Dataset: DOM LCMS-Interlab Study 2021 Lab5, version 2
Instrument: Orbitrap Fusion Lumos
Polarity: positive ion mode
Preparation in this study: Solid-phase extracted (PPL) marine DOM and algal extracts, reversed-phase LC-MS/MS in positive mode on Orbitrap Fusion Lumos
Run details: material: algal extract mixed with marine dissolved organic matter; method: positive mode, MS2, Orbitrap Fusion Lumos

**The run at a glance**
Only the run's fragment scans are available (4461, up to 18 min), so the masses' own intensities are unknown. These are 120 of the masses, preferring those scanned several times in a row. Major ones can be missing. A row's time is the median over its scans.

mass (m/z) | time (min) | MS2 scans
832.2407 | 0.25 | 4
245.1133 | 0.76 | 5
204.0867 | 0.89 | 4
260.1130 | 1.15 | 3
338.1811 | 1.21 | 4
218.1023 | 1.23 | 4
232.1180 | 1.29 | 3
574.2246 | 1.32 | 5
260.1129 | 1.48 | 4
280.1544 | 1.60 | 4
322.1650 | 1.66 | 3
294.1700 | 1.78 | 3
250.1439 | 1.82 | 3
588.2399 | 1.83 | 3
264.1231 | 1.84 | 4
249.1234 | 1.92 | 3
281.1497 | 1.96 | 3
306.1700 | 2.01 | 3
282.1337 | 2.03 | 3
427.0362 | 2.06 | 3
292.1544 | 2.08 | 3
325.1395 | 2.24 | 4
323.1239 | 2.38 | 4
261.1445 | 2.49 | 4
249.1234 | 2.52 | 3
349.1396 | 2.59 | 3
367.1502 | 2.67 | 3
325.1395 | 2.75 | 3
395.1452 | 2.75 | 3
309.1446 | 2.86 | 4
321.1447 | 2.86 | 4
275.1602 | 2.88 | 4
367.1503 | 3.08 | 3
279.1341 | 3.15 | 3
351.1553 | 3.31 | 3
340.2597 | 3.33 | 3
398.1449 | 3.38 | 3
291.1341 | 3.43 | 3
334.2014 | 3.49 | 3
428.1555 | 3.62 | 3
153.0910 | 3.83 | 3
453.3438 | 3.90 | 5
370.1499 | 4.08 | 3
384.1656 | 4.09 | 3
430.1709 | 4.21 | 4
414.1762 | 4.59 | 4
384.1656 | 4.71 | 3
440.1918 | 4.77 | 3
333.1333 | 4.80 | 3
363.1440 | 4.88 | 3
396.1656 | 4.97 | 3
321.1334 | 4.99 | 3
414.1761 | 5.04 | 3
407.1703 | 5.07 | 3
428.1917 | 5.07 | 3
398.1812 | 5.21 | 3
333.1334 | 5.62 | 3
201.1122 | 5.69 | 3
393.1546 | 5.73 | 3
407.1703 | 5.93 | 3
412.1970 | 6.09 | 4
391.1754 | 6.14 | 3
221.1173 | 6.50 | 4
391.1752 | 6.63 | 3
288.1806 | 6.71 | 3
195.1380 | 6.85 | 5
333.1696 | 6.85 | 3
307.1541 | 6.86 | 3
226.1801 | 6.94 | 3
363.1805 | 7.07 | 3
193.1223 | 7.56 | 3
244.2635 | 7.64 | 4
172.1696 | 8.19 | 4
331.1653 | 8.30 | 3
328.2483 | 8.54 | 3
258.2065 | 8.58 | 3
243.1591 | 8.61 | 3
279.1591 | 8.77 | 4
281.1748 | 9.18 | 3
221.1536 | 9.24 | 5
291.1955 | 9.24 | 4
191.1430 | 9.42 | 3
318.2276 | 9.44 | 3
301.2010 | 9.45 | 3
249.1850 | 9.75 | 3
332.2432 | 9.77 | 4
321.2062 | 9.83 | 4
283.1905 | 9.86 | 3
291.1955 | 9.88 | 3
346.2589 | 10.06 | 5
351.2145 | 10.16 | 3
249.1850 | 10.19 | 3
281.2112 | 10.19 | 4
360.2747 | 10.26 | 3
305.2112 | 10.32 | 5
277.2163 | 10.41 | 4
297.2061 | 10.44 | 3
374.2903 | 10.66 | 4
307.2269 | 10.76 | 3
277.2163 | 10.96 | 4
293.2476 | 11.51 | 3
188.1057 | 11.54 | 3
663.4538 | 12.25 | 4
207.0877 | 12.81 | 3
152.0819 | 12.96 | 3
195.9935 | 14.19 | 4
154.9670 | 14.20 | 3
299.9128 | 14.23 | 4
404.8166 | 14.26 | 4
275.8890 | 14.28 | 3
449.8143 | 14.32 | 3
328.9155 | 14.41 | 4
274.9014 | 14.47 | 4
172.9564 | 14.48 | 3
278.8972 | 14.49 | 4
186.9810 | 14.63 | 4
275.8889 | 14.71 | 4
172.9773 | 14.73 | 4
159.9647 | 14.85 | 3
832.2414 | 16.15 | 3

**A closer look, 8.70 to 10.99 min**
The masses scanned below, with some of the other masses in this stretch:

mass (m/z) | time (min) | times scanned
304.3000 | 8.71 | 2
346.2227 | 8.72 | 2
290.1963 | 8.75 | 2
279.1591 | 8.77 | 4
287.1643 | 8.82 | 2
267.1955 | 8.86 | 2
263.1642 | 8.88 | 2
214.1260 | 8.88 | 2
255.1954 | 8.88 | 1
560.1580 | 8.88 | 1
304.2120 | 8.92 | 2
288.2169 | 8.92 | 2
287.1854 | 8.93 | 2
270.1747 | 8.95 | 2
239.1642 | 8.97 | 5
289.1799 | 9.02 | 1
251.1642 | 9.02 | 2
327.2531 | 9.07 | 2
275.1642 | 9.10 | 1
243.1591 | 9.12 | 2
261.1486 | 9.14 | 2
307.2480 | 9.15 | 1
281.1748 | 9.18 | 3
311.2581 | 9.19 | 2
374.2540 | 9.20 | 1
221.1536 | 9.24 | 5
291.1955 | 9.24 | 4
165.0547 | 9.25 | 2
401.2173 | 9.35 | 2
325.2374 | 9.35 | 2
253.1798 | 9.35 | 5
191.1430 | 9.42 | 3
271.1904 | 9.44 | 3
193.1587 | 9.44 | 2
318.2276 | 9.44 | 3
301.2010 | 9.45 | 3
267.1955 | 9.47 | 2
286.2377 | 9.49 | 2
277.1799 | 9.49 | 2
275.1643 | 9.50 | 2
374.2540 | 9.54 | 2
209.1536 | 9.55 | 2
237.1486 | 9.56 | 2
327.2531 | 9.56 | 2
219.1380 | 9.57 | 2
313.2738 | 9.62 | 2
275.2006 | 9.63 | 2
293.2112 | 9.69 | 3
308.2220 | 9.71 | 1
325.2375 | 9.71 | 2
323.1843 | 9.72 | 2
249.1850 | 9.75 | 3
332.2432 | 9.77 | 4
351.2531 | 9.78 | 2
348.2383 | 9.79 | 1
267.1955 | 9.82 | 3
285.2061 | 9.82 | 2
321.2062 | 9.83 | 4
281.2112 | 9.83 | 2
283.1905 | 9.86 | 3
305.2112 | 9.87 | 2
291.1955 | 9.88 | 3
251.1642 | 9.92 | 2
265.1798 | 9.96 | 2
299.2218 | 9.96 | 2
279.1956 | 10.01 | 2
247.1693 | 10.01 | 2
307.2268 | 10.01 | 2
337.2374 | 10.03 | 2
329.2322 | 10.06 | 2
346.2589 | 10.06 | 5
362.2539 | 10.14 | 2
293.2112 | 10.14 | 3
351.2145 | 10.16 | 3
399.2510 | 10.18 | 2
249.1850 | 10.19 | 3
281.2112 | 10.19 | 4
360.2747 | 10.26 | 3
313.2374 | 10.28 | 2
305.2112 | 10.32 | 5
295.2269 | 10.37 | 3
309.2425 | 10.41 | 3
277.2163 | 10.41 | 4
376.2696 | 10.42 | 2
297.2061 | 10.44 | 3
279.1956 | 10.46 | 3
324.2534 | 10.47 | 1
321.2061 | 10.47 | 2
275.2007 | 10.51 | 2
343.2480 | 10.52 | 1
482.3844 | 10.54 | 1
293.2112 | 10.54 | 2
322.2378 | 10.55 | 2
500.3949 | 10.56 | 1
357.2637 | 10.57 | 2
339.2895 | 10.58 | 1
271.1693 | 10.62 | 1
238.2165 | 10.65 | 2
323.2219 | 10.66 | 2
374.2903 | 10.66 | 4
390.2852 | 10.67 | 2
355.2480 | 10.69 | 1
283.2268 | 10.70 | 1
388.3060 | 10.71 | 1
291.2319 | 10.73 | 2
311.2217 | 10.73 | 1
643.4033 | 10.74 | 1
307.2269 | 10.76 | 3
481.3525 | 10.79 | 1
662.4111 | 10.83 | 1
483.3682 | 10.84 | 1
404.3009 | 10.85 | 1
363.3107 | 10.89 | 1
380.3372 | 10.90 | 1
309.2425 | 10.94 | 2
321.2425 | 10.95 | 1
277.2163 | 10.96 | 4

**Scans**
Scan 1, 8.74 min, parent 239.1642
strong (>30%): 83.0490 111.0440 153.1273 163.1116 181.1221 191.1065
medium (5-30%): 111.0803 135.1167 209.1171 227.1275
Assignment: Best ion formula, uncertain: C14H23O3+. (p = 0.84).
Fragment ions:
  209.1171 = C12H17O3+
  191.1065 = C12H15O2+
  181.1221 = C11H17O2+
  163.1116 = C11H15O+
  153.1273 = C10H17O+
  135.1167 = C10H15+
  111.0803 = C7H11O+
  111.0440 = C6H7O2+
  83.0490 = C5H7O+

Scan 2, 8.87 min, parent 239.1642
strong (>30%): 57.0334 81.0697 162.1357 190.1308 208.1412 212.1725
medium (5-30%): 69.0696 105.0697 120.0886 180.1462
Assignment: Best ion formula, uncertain: C14H23O3+. Some main peaks are unassigned, so the spectrum may be mixed.

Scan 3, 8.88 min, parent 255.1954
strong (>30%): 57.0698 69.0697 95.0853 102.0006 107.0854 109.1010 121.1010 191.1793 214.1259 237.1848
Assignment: Ion C15H27O3+, likely [M+H]+ of C15H26O3; structure open. (p = 0.82).
Fragment ions:
  237.1848 = C15H25O2+
  191.1793 = C14H23+
  121.1010 = C9H13+
  109.1010 = C8H13+
  107.0854 = C8H11+
  95.0853 = C7H11+
  69.0697 = C5H9+
  57.0698 = C4H9+

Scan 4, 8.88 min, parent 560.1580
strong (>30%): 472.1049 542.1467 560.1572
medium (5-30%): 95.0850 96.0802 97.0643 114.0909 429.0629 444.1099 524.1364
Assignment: Mass differences fit H2O to 542.1467, 2 H2O to 524.1364. Candidate ion formulas, none certain: C21H31NNaO15+ 0.62; C18H30N3O17+ 0.15; C16H35NO18P+ 0.10. The first would be C21H31NO15 as [M+Na]+. If C21H31NNaO15+: peaks explained: 542.1467 C21H29NNaO14+, 472.1049 C17H23NNaO13+, 444.1099 C16H23NNaO12+, 429.0629 C15H18NaO13+, 114.0909 C6H12NO+, 97.0643 C6H9O+, 96.0802 C6H10N+, 95.0850 C7H11+. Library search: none.

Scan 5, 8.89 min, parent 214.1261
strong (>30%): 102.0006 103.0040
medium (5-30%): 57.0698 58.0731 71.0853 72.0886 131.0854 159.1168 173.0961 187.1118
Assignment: [M+H]+ of C11H19NOS; a weak lead is Octhilinone, CCCCCCCCn1sccc1=O or something close to it. (p = 0.62).
Fragment ions:
  131.0854 = C10H11+
  102.0006 = C3H4NOS+
  71.0853 = C5H11+
  57.0698 = C4H9+
Chance of each structure for C11H19NOS [M+H]+:
  Octhilinone, CCCCCCCCn1sccc1=O 24%
  2-octoxy-1,3-thiazole, CCCCCCCCOc1nccs1 3%
  not listed 73%

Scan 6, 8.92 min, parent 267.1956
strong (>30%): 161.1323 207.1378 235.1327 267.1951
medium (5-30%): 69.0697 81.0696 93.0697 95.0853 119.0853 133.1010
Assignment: Composition C16H27O3+; not identified further. (p = 1.00).
Fragment ions:
  267.1951 = precursor
  207.1378 = C13H19O2+
  161.1323 = C12H17+
  133.1010 = C10H13+
  119.0853 = C9H11+
  95.0853 = C7H11+
  93.0697 = C7H9+
  81.0696 = C6H9+
  69.0697 = C5H9+

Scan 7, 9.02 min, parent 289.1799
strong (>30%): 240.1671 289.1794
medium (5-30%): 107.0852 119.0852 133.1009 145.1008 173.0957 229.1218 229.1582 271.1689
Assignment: Composition C18H25O3+; not identified further. (p = 0.99).
Fragment ions:
  289.1794 = precursor
  271.1689 = C18H23O2+
  229.1582 = C16H21O+
  229.1218 = C15H17O2+
  173.0957 = C12H13O+
  145.1008 = C11H13+
  133.1009 = C10H13+
  119.0852 = C9H11+
  107.0852 = C8H11+

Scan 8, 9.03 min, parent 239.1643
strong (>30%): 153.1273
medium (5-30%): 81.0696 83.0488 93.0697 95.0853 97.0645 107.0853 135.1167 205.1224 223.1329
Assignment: Ion C14H23O3+, likely [M+H]+ of C14H22O3; structure open. (p = 0.72).
Fragment ions:
  223.1329 = C13H19O3+
  205.1224 = C13H17O2+
  153.1273 = C10H17O+
  135.1167 = C10H15+
  107.0853 = C8H11+
  97.0645 = C6H9O+
  95.0853 = C7H11+
  93.0697 = C7H9+
  83.0488 = C5H7O+
  81.0696 = C6H9+

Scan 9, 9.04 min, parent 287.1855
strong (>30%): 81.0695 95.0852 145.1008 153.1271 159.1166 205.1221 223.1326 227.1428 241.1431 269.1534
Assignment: Ion C15H27O5+, likely [M+H]+ of C15H26O5; structure open. (p = 0.87).
Fragment ions:
  241.1431 = C13H21O4+
  223.1326 = C13H19O3+
  205.1221 = C13H17O2+
  159.1166 = C12H15+
  153.1271 = C10H17O+
  145.1008 = C11H13+
  95.0852 = C7H11+
  81.0695 = C6H9+

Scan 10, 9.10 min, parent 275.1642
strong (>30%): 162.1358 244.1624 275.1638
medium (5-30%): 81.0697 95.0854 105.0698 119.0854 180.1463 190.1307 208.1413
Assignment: Composition C17H23O3+; not identified further. (p = 0.99).
Fragment ions:
  275.1638 = precursor
  119.0854 = C9H11+
  105.0698 = C8H9+
  95.0854 = C7H11+
  81.0697 = C6H9+

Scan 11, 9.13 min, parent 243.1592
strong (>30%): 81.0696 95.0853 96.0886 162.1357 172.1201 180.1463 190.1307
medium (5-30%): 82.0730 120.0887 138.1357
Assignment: Best ion formula, uncertain: C13H23O4+. Some main peaks are unassigned, so the spectrum may be mixed.

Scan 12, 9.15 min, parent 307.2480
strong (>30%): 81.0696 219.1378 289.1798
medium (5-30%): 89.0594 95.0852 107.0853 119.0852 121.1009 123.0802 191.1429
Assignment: Ion C16H35O5+, likely [M+H]+ of C16H34O5; structure open. This scan alone may not settle the call. (p = 0.86).
Fragment ions:
  191.1429 = C13H19O+
  123.0802 = C8H11O+
  121.1009 = C9H13+
  119.0852 = C9H11+
  107.0853 = C8H11+
  95.0852 = C7H11+
  89.0594 = C4H9O2+
  81.0696 = C6H9+

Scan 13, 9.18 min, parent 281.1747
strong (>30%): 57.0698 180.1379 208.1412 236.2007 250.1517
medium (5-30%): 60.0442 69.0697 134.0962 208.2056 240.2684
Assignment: Best ion formula, uncertain: C16H25O4+. Some main peaks are unassigned, so the spectrum may be mixed.

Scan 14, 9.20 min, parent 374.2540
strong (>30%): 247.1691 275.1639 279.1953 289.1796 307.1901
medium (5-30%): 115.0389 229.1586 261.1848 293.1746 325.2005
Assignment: [M+NH4]+ of C19H32O6; a weak lead is dimethyl 6,12-dioxoheptadecanedioate, COC(=O)CCCCC(=O)CCCCCC(=O)CCCCC(=O)OC or something close to it. (p = 0.51). Class: Fatty Acyls.
Fragment ions:
  325.2005 = C18H29O5+
  307.1901 = C18H27O4+
  293.1746 = C17H25O4+
  289.1796 = C18H25O3+
  279.1953 = C17H27O3+
  275.1639 = C17H23O3+
  261.1848 = C17H25O2+
  247.1691 = C16H23O2+
  229.1586 = C16H21O+
  115.0389 = C5H7O3+

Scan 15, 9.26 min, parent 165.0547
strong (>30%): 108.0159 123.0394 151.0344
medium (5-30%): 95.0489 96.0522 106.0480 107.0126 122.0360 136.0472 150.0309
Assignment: Composition C9H9O3+; not identified further. Some main peaks are unassigned, so the spectrum may be mixed.

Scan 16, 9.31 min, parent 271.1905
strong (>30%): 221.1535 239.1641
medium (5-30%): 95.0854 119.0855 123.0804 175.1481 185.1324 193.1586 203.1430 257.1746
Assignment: A weak lead: FA 14:2;O2 methyl ester, C15H26O4, [M+H]+. (p = 0.53).
Fragment ions:
  257.1746 = C14H25O4+
  239.1641 = C14H23O3+
  221.1535 = C14H21O2+
  203.1430 = C14H19O+
  193.1586 = C13H21O+
  185.1324 = C14H17+
  175.1481 = C13H19+
  123.0804 = C8H11O+
  119.0855 = C9H11+
  95.0854 = C7H11+

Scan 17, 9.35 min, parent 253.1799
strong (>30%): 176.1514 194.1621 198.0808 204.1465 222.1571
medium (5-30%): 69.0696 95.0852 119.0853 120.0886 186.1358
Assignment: Composition C15H25O3+; not identified further. This scan alone may not settle the call. Some main peaks are unassigned, so the spectrum may be mixed.

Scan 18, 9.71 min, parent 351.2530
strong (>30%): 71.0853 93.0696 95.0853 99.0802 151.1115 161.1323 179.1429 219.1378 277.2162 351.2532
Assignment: Level 3: related to FA 18:3;O, with +C3H4O (+56.0262 Da). That gives C21H34O4 ([M+H]+). The formula is firmer than the structure.
Fragment ions:
  351.2532 = precursor
  277.2162 = C18H29O2+
  219.1378 = C14H19O2+
  179.1429 = C12H19O+
  161.1323 = C12H17+
  151.1115 = C10H15O+
  99.0802 = C6H11O+
  95.0853 = C7H11+
  93.0696 = C7H9+
  71.0853 = C5H11+

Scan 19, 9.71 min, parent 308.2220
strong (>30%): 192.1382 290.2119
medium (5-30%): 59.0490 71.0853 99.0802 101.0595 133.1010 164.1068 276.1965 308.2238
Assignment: Ion C18H30NO3+, likely [M+H]+ of C18H29NO3; structure open. (p = 0.88).
Fragment ions:
  308.2238 = precursor
  290.2119 = C18H28NO2+
  192.1382 = C12H18NO+
  164.1068 = C10H14NO+
  133.1010 = C10H13+
  101.0595 = C5H9O2+
  99.0802 = C6H11O+
  71.0853 = C5H11+
  59.0490 = C3H7O+

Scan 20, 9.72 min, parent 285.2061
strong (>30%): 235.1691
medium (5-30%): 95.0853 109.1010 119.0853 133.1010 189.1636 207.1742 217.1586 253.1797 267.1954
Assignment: Ion C16H29O4+, likely [M+H]+ of C16H28O4; structure open. (p = 0.88).
Fragment ions:
  267.1954 = C16H27O3+
  253.1797 = C15H25O3+
  235.1691 = C15H23O2+
  217.1586 = C15H21O+
  207.1742 = C14H23O+
  189.1636 = C14H21+
  133.1010 = C10H13+
  119.0853 = C9H11+
  109.1010 = C8H13+
  95.0853 = C7H11+

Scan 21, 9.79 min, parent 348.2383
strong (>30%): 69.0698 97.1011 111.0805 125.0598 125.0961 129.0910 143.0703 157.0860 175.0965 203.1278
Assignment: Ion C17H34NO6+, likely [M+NH4]+ of C17H30O6; structure open. (p = 0.74).
Fragment ions:
  203.1278 = C10H19O4+
  175.0965 = C8H15O4+
  157.0860 = C8H13O3+
  143.0703 = C7H11O3+
  129.0910 = C7H13O2+
  125.0961 = C8H13O+
  125.0598 = C7H9O2+
  111.0805 = C7H11O+
  97.1011 = C7H13+
  69.0698 = C5H9+

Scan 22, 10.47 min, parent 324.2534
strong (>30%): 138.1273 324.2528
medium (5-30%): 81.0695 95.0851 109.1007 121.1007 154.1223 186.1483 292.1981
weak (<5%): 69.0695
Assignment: Composition C19H34NO3+; not identified further. (p = 0.99).
Fragment ions:
  324.2528 = precursor
  186.1483 = C10H20NO2+
  154.1223 = C9H16NO+
  138.1273 = C9H16N+
  121.1007 = C9H13+
  109.1007 = C8H13+
  95.0851 = C7H11+
  81.0695 = C6H9+
  69.0695 = C5H9+

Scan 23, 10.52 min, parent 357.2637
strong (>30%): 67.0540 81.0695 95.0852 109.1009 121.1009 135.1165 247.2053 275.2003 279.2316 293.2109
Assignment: Ion C20H37O5+, likely [M+H]+ of C20H36O5; structure open. (p = 0.93).
Fragment ions:
  293.2109 = C18H29O3+
  279.2316 = C18H31O2+
  275.2003 = C18H27O2+
  247.2053 = C17H27O+
  135.1165 = C10H15+
  121.1009 = C9H13+
  109.1009 = C8H13+
  95.0852 = C7H11+
  81.0695 = C6H9+
  67.0540 = C5H7+

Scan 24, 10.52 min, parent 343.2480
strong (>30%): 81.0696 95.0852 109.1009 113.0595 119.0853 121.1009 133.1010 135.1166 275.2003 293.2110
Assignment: Ion C19H35O5+, likely [M+H]+ of C19H34O5; structure open. (p = 0.94).
Fragment ions:
  293.2110 = C18H29O3+
  275.2003 = C18H27O2+
  135.1166 = C10H15+
  133.1010 = C10H13+
  121.1009 = C9H13+
  119.0853 = C9H11+
  113.0595 = C6H9O2+
  109.1009 = C8H13+
  95.0852 = C7H11+
  81.0696 = C6H9+

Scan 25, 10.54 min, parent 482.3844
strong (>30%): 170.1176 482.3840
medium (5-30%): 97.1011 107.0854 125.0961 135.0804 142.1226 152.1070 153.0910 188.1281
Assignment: Composition C28H52NO5+; not identified further. Another ion of the same compound would help confirm this. (p = 0.92).
Fragment ions:
  482.3840 = precursor
  188.1281 = C9H18NO3+
  170.1176 = C9H16NO2+
  153.0910 = C9H13O2+
  152.1070 = C9H14NO+
  142.1226 = C8H16NO+
  135.0804 = C9H11O+
  125.0961 = C8H13O+
  107.0854 = C8H11+
  97.1011 = C7H13+

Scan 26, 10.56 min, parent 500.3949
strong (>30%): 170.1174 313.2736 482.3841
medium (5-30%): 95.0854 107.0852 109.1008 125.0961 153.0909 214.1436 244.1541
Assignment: Ion C28H54NO6+, likely [M+H]+ of C28H53NO6; structure open. (p = 0.94). Class: Glycerolipids.
Fragment ions:
  482.3841 = C28H52NO5+
  313.2736 = C19H37O3+
  244.1541 = C12H22NO4+
  214.1436 = C11H20NO3+
  170.1174 = C9H16NO2+
  153.0909 = C9H13O2+
  125.0961 = C8H13O+
  109.1008 = C8H13+
  107.0852 = C8H11+
  95.0854 = C7H11+

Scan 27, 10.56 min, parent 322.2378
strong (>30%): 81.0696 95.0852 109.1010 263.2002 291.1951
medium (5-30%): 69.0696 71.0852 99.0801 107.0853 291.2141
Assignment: Composition C19H32NO3+; not identified further. (p = 1.00).
Fragment ions:
  291.1951 = C18H27O3+
  263.2002 = C17H27O2+
  109.1010 = C8H13+
  107.0853 = C8H11+
  99.0801 = C6H11O+
  95.0852 = C7H11+
  81.0696 = C6H9+
  71.0852 = C5H11+
  69.0696 = C5H9+

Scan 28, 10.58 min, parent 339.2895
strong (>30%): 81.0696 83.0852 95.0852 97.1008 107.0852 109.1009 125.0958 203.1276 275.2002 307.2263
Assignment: Composition C21H39O3+; not identified further. (p = 1.00).
Fragment ions:
  125.0958 = C8H13O+
  109.1009 = C8H13+
  107.0852 = C8H11+
  97.1008 = C7H13+
  95.0852 = C7H11+
  83.0852 = C6H11+
  81.0696 = C6H9+

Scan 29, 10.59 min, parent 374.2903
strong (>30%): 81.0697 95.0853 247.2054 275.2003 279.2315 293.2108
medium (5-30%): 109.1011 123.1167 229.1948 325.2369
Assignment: Ion C20H40NO5+, likely [M+NH4]+ of C20H36O5; structure open. (p = 0.99).
Fragment ions:
  325.2369 = C19H33O4+
  293.2108 = C18H29O3+
  279.2315 = C18H31O2+
  275.2003 = C18H27O2+
  247.2054 = C17H27O+
  229.1948 = C17H25+
  123.1167 = C9H15+
  109.1011 = C8H13+
  95.0853 = C7H11+
  81.0697 = C6H9+

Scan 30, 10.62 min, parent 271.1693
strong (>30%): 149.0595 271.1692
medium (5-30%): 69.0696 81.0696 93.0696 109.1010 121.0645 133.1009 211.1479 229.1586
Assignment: Composition C18H23O2+; not identified further. (p = 1.00).
Fragment ions:
  271.1692 = precursor
  229.1586 = C16H21O+
  211.1479 = C16H19+
  149.0595 = C9H9O2+
  133.1009 = C10H13+
  121.0645 = C8H9O+
  109.1010 = C8H13+
  93.0696 = C7H9+
  81.0696 = C6H9+
  69.0696 = C5H9+

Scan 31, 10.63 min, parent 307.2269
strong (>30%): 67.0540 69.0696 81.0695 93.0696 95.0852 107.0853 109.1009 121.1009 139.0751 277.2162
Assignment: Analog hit: FA 18:4 | [M+H]+ | delta +30.0106 | +CH2O. That gives C19H30O3 ([M+H]+). The formula is firmer than the structure.
Fragment ions:
  277.2162 = C18H29O2+
  139.0751 = C8H11O2+
  121.1009 = C9H13+
  109.1009 = C8H13+
  107.0853 = C8H11+
  95.0852 = C7H11+
  93.0696 = C7H9+
  81.0695 = C6H9+
  69.0696 = C5H9+
  67.0540 = C5H7+

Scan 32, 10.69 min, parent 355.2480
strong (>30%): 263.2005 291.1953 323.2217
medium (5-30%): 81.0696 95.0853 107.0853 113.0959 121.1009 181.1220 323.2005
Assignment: Ion C20H35O5+, likely [M+H]+ of C20H34O5; structure open. (p = 0.90).
Fragment ions:
  323.2217 = C19H31O4+
  291.1953 = C18H27O3+
  263.2005 = C17H27O2+
  181.1220 = C11H17O2+
  121.1009 = C9H13+
  113.0959 = C7H13O+
  107.0853 = C8H11+
  95.0853 = C7H11+
  81.0696 = C6H9+

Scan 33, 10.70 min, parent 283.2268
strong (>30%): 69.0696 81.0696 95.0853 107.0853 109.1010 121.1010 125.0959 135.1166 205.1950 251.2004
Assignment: Composition C17H31O3+; not identified further. (p = 0.99).
Fragment ions:
  251.2004 = C16H27O2+
  205.1950 = C15H25+
  135.1166 = C10H15+
  125.0959 = C8H13O+
  121.1010 = C9H13+
  109.1010 = C8H13+
  107.0853 = C8H11+
  95.0853 = C7H11+
  81.0696 = C6H9+
  69.0696 = C5H9+

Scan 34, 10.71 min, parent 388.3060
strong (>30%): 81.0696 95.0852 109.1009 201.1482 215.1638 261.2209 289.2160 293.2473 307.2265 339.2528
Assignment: Composition C21H42NO5+; not identified further. (p = 1.00).
Fragment ions:
  339.2528 = C20H35O4+
  307.2265 = C19H31O3+
  293.2473 = C19H33O2+
  289.2160 = C19H29O2+
  261.2209 = C18H29O+
  215.1638 = C12H23O3+
  201.1482 = C11H21O3+
  109.1009 = C8H13+
  95.0852 = C7H11+
  81.0696 = C6H9+

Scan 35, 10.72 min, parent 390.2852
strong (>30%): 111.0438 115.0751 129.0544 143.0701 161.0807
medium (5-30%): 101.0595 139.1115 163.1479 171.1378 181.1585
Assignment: Composition C20H40NO6+; not identified further. (p = 1.00). Class: Fatty Acyls.
Fragment ions:
  181.1585 = C12H21O+
  171.1378 = C10H19O2+
  163.1479 = C12H19+
  161.0807 = C7H13O4+
  143.0701 = C7H11O3+
  139.1115 = C9H15O+
  129.0544 = C6H9O3+
  115.0751 = C6H11O2+
  111.0438 = C6H7O2+
  101.0595 = C5H9O2+

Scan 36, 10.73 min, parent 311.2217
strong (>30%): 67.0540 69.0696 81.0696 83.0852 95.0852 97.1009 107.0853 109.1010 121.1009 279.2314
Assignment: Composition C18H31O4+; not identified further. (p = 1.00).
Fragment ions:
  121.1009 = C9H13+
  109.1010 = C8H13+
  107.0853 = C8H11+
  97.1009 = C7H13+
  95.0852 = C7H11+
  83.0852 = C6H11+
  81.0696 = C6H9+
  69.0696 = C5H9+
  67.0540 = C5H7+

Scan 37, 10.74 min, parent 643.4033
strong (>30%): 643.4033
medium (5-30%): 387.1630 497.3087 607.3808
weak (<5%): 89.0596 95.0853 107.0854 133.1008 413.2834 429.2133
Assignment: Mass differences fit 2 H2O to 607.3808. Small ions: 133.1008 C10H13+, 107.0854 C8H11+, 95.0853 C7H11+, 89.0596 C4H9O2+. Often a marker: 89.0596 (polyethylene glycol unit); isomers are possible. Formula: undetermined. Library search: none.

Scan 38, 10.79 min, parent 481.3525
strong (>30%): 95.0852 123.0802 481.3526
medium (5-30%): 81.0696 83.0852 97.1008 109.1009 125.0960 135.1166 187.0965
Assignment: Best ion formula, uncertain: C28H49O6+. (p = 0.86).
Fragment ions:
  481.3526 = precursor
  187.0965 = C9H15O4+
  135.1166 = C10H15+
  125.0960 = C8H13O+
  123.0802 = C8H11O+
  109.1009 = C8H13+
  97.1008 = C7H13+
  95.0852 = C7H11+
  83.0852 = C6H11+
  81.0696 = C6H9+

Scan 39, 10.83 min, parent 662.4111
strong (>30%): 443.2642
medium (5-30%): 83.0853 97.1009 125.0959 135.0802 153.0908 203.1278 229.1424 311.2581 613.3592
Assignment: Ion C33H60NO12+, likely [M+NH4]+ of C33H56O12; structure open. (p = 0.97).
Fragment ions:
  443.2642 = C23H39O8+
  311.2581 = C19H35O3+
  229.1424 = C12H21O4+
  203.1278 = C10H19O4+
  153.0908 = C9H13O2+
  135.0802 = C9H11O+
  125.0959 = C8H13O+
  97.1009 = C7H13+
  83.0853 = C6H11+
Chance of each structure for C33H56O12 [M+NH4]+:
  COC(=O)CCCCCCCC(=O)OCC(COC(=O)CCCCCCCC(=O)OC)OC(=O)CCCCCCCC(=O)OC (in silico) 17%
  not listed 83%

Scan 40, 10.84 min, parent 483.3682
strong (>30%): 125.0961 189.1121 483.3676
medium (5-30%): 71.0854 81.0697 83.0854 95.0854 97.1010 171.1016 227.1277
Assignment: Formula only (level 4): ion C28H51O6+; adduct uncertain.
Fragment ions:
  483.3676 = precursor
  227.1277 = C12H19O4+
  189.1121 = C9H17O4+
  171.1016 = C9H15O3+
  125.0961 = C8H13O+
  97.1010 = C7H13+
  95.0854 = C7H11+
  83.0854 = C6H11+
  81.0697 = C6H9+
  71.0854 = C5H11+

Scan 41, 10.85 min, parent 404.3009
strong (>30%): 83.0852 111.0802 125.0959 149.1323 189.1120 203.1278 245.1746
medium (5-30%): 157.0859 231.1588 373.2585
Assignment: Ion C21H42NO6+, likely [M+NH4]+ of C21H38O6; structure open. (p = 0.89).
Fragment ions:
  373.2585 = C20H37O6+
  245.1746 = C13H25O4+
  231.1588 = C12H23O4+
  203.1278 = C10H19O4+
  189.1120 = C9H17O4+
  157.0859 = C8H13O3+
  149.1323 = C11H17+
  125.0959 = C8H13O+
  111.0802 = C7H11O+
  83.0852 = C6H11+

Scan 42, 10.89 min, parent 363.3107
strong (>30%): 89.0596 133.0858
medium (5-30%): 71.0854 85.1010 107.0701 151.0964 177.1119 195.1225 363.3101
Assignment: Composition C20H43O5+; not identified further. (p = 1.00). Class: Organooxygen compounds.
Fragment ions:
  363.3101 = precursor
  195.1225 = C8H19O5+
  151.0964 = C6H15O4+
  107.0701 = C4H11O3+
  85.1010 = C6H13+
  71.0854 = C5H11+

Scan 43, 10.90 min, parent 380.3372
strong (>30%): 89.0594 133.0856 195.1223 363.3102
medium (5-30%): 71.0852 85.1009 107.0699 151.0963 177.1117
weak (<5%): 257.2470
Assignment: Likely 3,6,9,12-Tetraoxatetracosan-1-ol, CCCCCCCCCCCCOCCOCCOCCOCCO or a close isomer (C20H42O5, [M+NH4]+). (p = 0.81). Class: Organooxygen compounds.
Fragment ions:
  363.3102 = C20H43O5+
  195.1223 = C8H19O5+
  151.0963 = C6H15O4+
  107.0699 = C4H11O3+
  85.1009 = C6H13+
  71.0852 = C5H11+

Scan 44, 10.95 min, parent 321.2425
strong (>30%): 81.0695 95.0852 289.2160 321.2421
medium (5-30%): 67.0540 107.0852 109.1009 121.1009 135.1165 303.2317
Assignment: Composition C20H33O3+; not identified further. (p = 1.00).
Fragment ions:
  321.2421 = precursor
  303.2317 = C20H31O2+
  289.2160 = C19H29O2+
  135.1165 = C10H15+
  121.1009 = C9H13+
  109.1009 = C8H13+
  107.0852 = C8H11+
  95.0852 = C7H11+
  81.0695 = C6H9+
  67.0540 = C5H7+

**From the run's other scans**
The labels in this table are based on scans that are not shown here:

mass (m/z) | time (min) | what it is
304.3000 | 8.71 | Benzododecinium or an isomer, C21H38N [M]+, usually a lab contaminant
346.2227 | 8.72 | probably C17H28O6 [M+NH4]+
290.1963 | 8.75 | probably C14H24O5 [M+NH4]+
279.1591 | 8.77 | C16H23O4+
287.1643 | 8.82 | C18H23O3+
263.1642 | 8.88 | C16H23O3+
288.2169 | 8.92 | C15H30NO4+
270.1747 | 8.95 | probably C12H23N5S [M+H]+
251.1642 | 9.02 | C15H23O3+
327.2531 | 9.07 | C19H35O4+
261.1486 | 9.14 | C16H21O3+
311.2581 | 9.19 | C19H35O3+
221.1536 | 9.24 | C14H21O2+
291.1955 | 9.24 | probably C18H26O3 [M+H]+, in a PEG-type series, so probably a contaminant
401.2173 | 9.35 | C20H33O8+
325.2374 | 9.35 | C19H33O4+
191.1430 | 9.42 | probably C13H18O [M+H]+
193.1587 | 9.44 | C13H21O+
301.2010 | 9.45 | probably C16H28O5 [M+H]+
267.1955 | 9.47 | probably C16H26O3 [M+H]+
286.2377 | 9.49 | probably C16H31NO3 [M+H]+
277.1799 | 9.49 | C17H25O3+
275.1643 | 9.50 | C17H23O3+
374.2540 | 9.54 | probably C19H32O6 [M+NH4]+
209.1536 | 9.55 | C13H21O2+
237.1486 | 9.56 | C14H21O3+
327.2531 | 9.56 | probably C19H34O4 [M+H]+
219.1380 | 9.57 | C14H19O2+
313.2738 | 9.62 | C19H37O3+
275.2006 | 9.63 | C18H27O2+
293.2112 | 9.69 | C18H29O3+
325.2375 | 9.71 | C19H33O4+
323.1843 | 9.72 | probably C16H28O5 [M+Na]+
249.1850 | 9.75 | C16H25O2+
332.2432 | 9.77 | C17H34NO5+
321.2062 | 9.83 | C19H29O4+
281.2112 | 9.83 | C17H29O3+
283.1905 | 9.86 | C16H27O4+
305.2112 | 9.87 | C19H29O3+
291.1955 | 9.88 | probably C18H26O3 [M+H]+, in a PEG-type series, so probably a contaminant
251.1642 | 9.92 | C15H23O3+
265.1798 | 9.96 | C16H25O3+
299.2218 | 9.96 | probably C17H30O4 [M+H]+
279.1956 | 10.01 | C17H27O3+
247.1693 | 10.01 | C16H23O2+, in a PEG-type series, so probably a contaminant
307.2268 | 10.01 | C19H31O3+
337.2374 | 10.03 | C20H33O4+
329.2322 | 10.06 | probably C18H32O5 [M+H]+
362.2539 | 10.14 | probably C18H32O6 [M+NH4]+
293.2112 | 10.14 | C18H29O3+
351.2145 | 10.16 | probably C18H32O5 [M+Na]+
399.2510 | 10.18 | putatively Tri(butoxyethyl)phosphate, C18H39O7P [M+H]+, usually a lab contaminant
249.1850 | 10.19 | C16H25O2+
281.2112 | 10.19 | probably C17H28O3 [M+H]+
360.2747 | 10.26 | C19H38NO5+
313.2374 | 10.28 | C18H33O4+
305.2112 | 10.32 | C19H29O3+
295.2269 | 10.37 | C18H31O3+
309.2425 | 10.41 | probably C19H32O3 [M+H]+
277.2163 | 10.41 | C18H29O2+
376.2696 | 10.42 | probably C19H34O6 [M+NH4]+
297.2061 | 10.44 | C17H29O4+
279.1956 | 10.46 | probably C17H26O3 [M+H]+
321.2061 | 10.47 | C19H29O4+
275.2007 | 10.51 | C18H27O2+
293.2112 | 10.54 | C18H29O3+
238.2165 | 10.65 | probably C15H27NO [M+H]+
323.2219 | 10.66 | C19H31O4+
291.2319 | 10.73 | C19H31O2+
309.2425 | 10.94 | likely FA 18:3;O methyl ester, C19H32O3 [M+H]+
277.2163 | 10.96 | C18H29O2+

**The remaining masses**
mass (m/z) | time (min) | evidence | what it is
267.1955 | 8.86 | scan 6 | C16H27O3+
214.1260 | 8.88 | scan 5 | tentatively Octhilinone or an isomer, C11H19NOS [M+H]+, usually a lab contaminant
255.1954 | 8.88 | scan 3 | probably C15H26O3 [M+H]+
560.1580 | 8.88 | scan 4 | unassigned
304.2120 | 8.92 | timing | probably [M+NH4]+ of the molecule that gives 287.1854 (C15H26O5)
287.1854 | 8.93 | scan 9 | probably C15H26O5 [M+H]+
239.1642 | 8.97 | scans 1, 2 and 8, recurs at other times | probably C14H22O3 [M+H]+ (perhaps background, or a peak's tail)
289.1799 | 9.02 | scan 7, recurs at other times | C18H25O3+ (perhaps background, or a peak's tail)
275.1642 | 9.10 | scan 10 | C17H23O3+
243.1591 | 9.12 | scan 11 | tentatively C13H23O4+ (the spectrum may be mixed)
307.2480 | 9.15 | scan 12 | probably C16H34O5 [M+H]+
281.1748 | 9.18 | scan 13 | tentatively C16H25O4+ (the spectrum may be mixed)
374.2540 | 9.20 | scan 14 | tentatively dimethyl 6,12-dioxoheptadecanedioate or an isomer, C19H32O6 [M+NH4]+
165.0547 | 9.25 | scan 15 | probably C9H9O3+ (the spectrum may be mixed)
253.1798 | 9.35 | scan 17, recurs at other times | probably C15H25O3+ (the spectrum may be mixed) (perhaps background, or a peak's tail)
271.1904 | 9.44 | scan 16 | tentatively FA 14:2;O2 methyl ester, C15H26O4 [M+H]+
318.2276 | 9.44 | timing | probably [M+NH4]+ of the molecule that gives 301.2010 (C16H28O5)
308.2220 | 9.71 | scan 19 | probably C18H29NO3 [M+H]+
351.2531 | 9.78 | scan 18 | probably C21H34O4 [M+H]+
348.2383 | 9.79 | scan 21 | probably C17H30O6 [M+NH4]+
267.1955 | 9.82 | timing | probably [M+H-H2O]+ of the molecule that gives 285.2061 (C16H28O4)
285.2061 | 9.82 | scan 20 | probably C16H28O4 [M+H]+
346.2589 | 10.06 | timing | probably [M+NH4]+ of the molecule that gives 329.2322 (C18H32O5)
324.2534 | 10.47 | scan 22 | C19H34NO3+
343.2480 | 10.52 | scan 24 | probably C19H34O5 [M+H]+
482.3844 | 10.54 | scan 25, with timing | probably [M+H-H2O]+ of the molecule that gives 500.3949 (C28H53NO6)
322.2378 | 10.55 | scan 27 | C19H32NO3+
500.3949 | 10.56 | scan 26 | probably C28H53NO6 [M+H]+
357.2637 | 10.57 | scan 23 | probably C20H36O5 [M+H]+
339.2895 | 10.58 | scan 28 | C21H39O3+
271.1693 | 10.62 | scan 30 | C18H23O2+
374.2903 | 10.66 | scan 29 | probably C20H36O5 [M+NH4]+
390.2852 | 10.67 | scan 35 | C20H40NO6+
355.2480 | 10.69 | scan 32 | probably C20H34O5 [M+H]+
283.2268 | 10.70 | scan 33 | C17H31O3+
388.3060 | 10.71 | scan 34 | C21H42NO5+
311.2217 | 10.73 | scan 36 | C18H31O4+
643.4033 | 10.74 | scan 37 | unassigned
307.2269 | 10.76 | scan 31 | probably C19H30O3 [M+H]+
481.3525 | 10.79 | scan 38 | tentatively C28H49O6+
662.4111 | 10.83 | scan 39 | probably C33H56O12 [M+NH4]+
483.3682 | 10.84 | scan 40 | C28H51O6+
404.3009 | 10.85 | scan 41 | probably C21H38O6 [M+NH4]+
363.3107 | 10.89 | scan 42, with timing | probably [M+H]+ of the molecule that gives 380.3372 (likely 3,6,9,12-Tetraoxatetracosan-1-ol or an isomer), usually a lab contaminant
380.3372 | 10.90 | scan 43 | likely 3,6,9,12-Tetraoxatetracosan-1-ol or an isomer, C20H42O5 [M+NH4]+, usually a lab contaminant
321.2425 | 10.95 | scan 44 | C20H33O3+

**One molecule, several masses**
- At 8.93 min, 2 masses probably come from one molecule, C15H26O5: 287.1854 [M+H]+ and 304.2120 [M+NH4]+.
- At 9.45 min, 2 masses probably come from one molecule, C16H28O5: 301.2010 [M+H]+ and 318.2276 [M+NH4]+.
- At 9.82 min, 2 masses probably come from one molecule, C16H28O4: 285.2061 [M+H]+ and 267.1955 [M+H-H2O]+.
- At 10.06 min, 2 masses probably come from one molecule, C18H32O5: 329.2322 [M+H]+ and 346.2589 [M+NH4]+.
- At 10.56 min, 2 masses probably come from one molecule, C28H53NO6: 500.3949 [M+H]+ and 482.3844 [M+H-H2O]+.
- At 10.90 min, 2 masses probably come from one molecule, likely 3,6,9,12-Tetraoxatetracosan-1-ol or an isomer (C20H42O5), usually a lab contaminant: 380.3372 [M+NH4]+ and 363.3107 [M+H]+.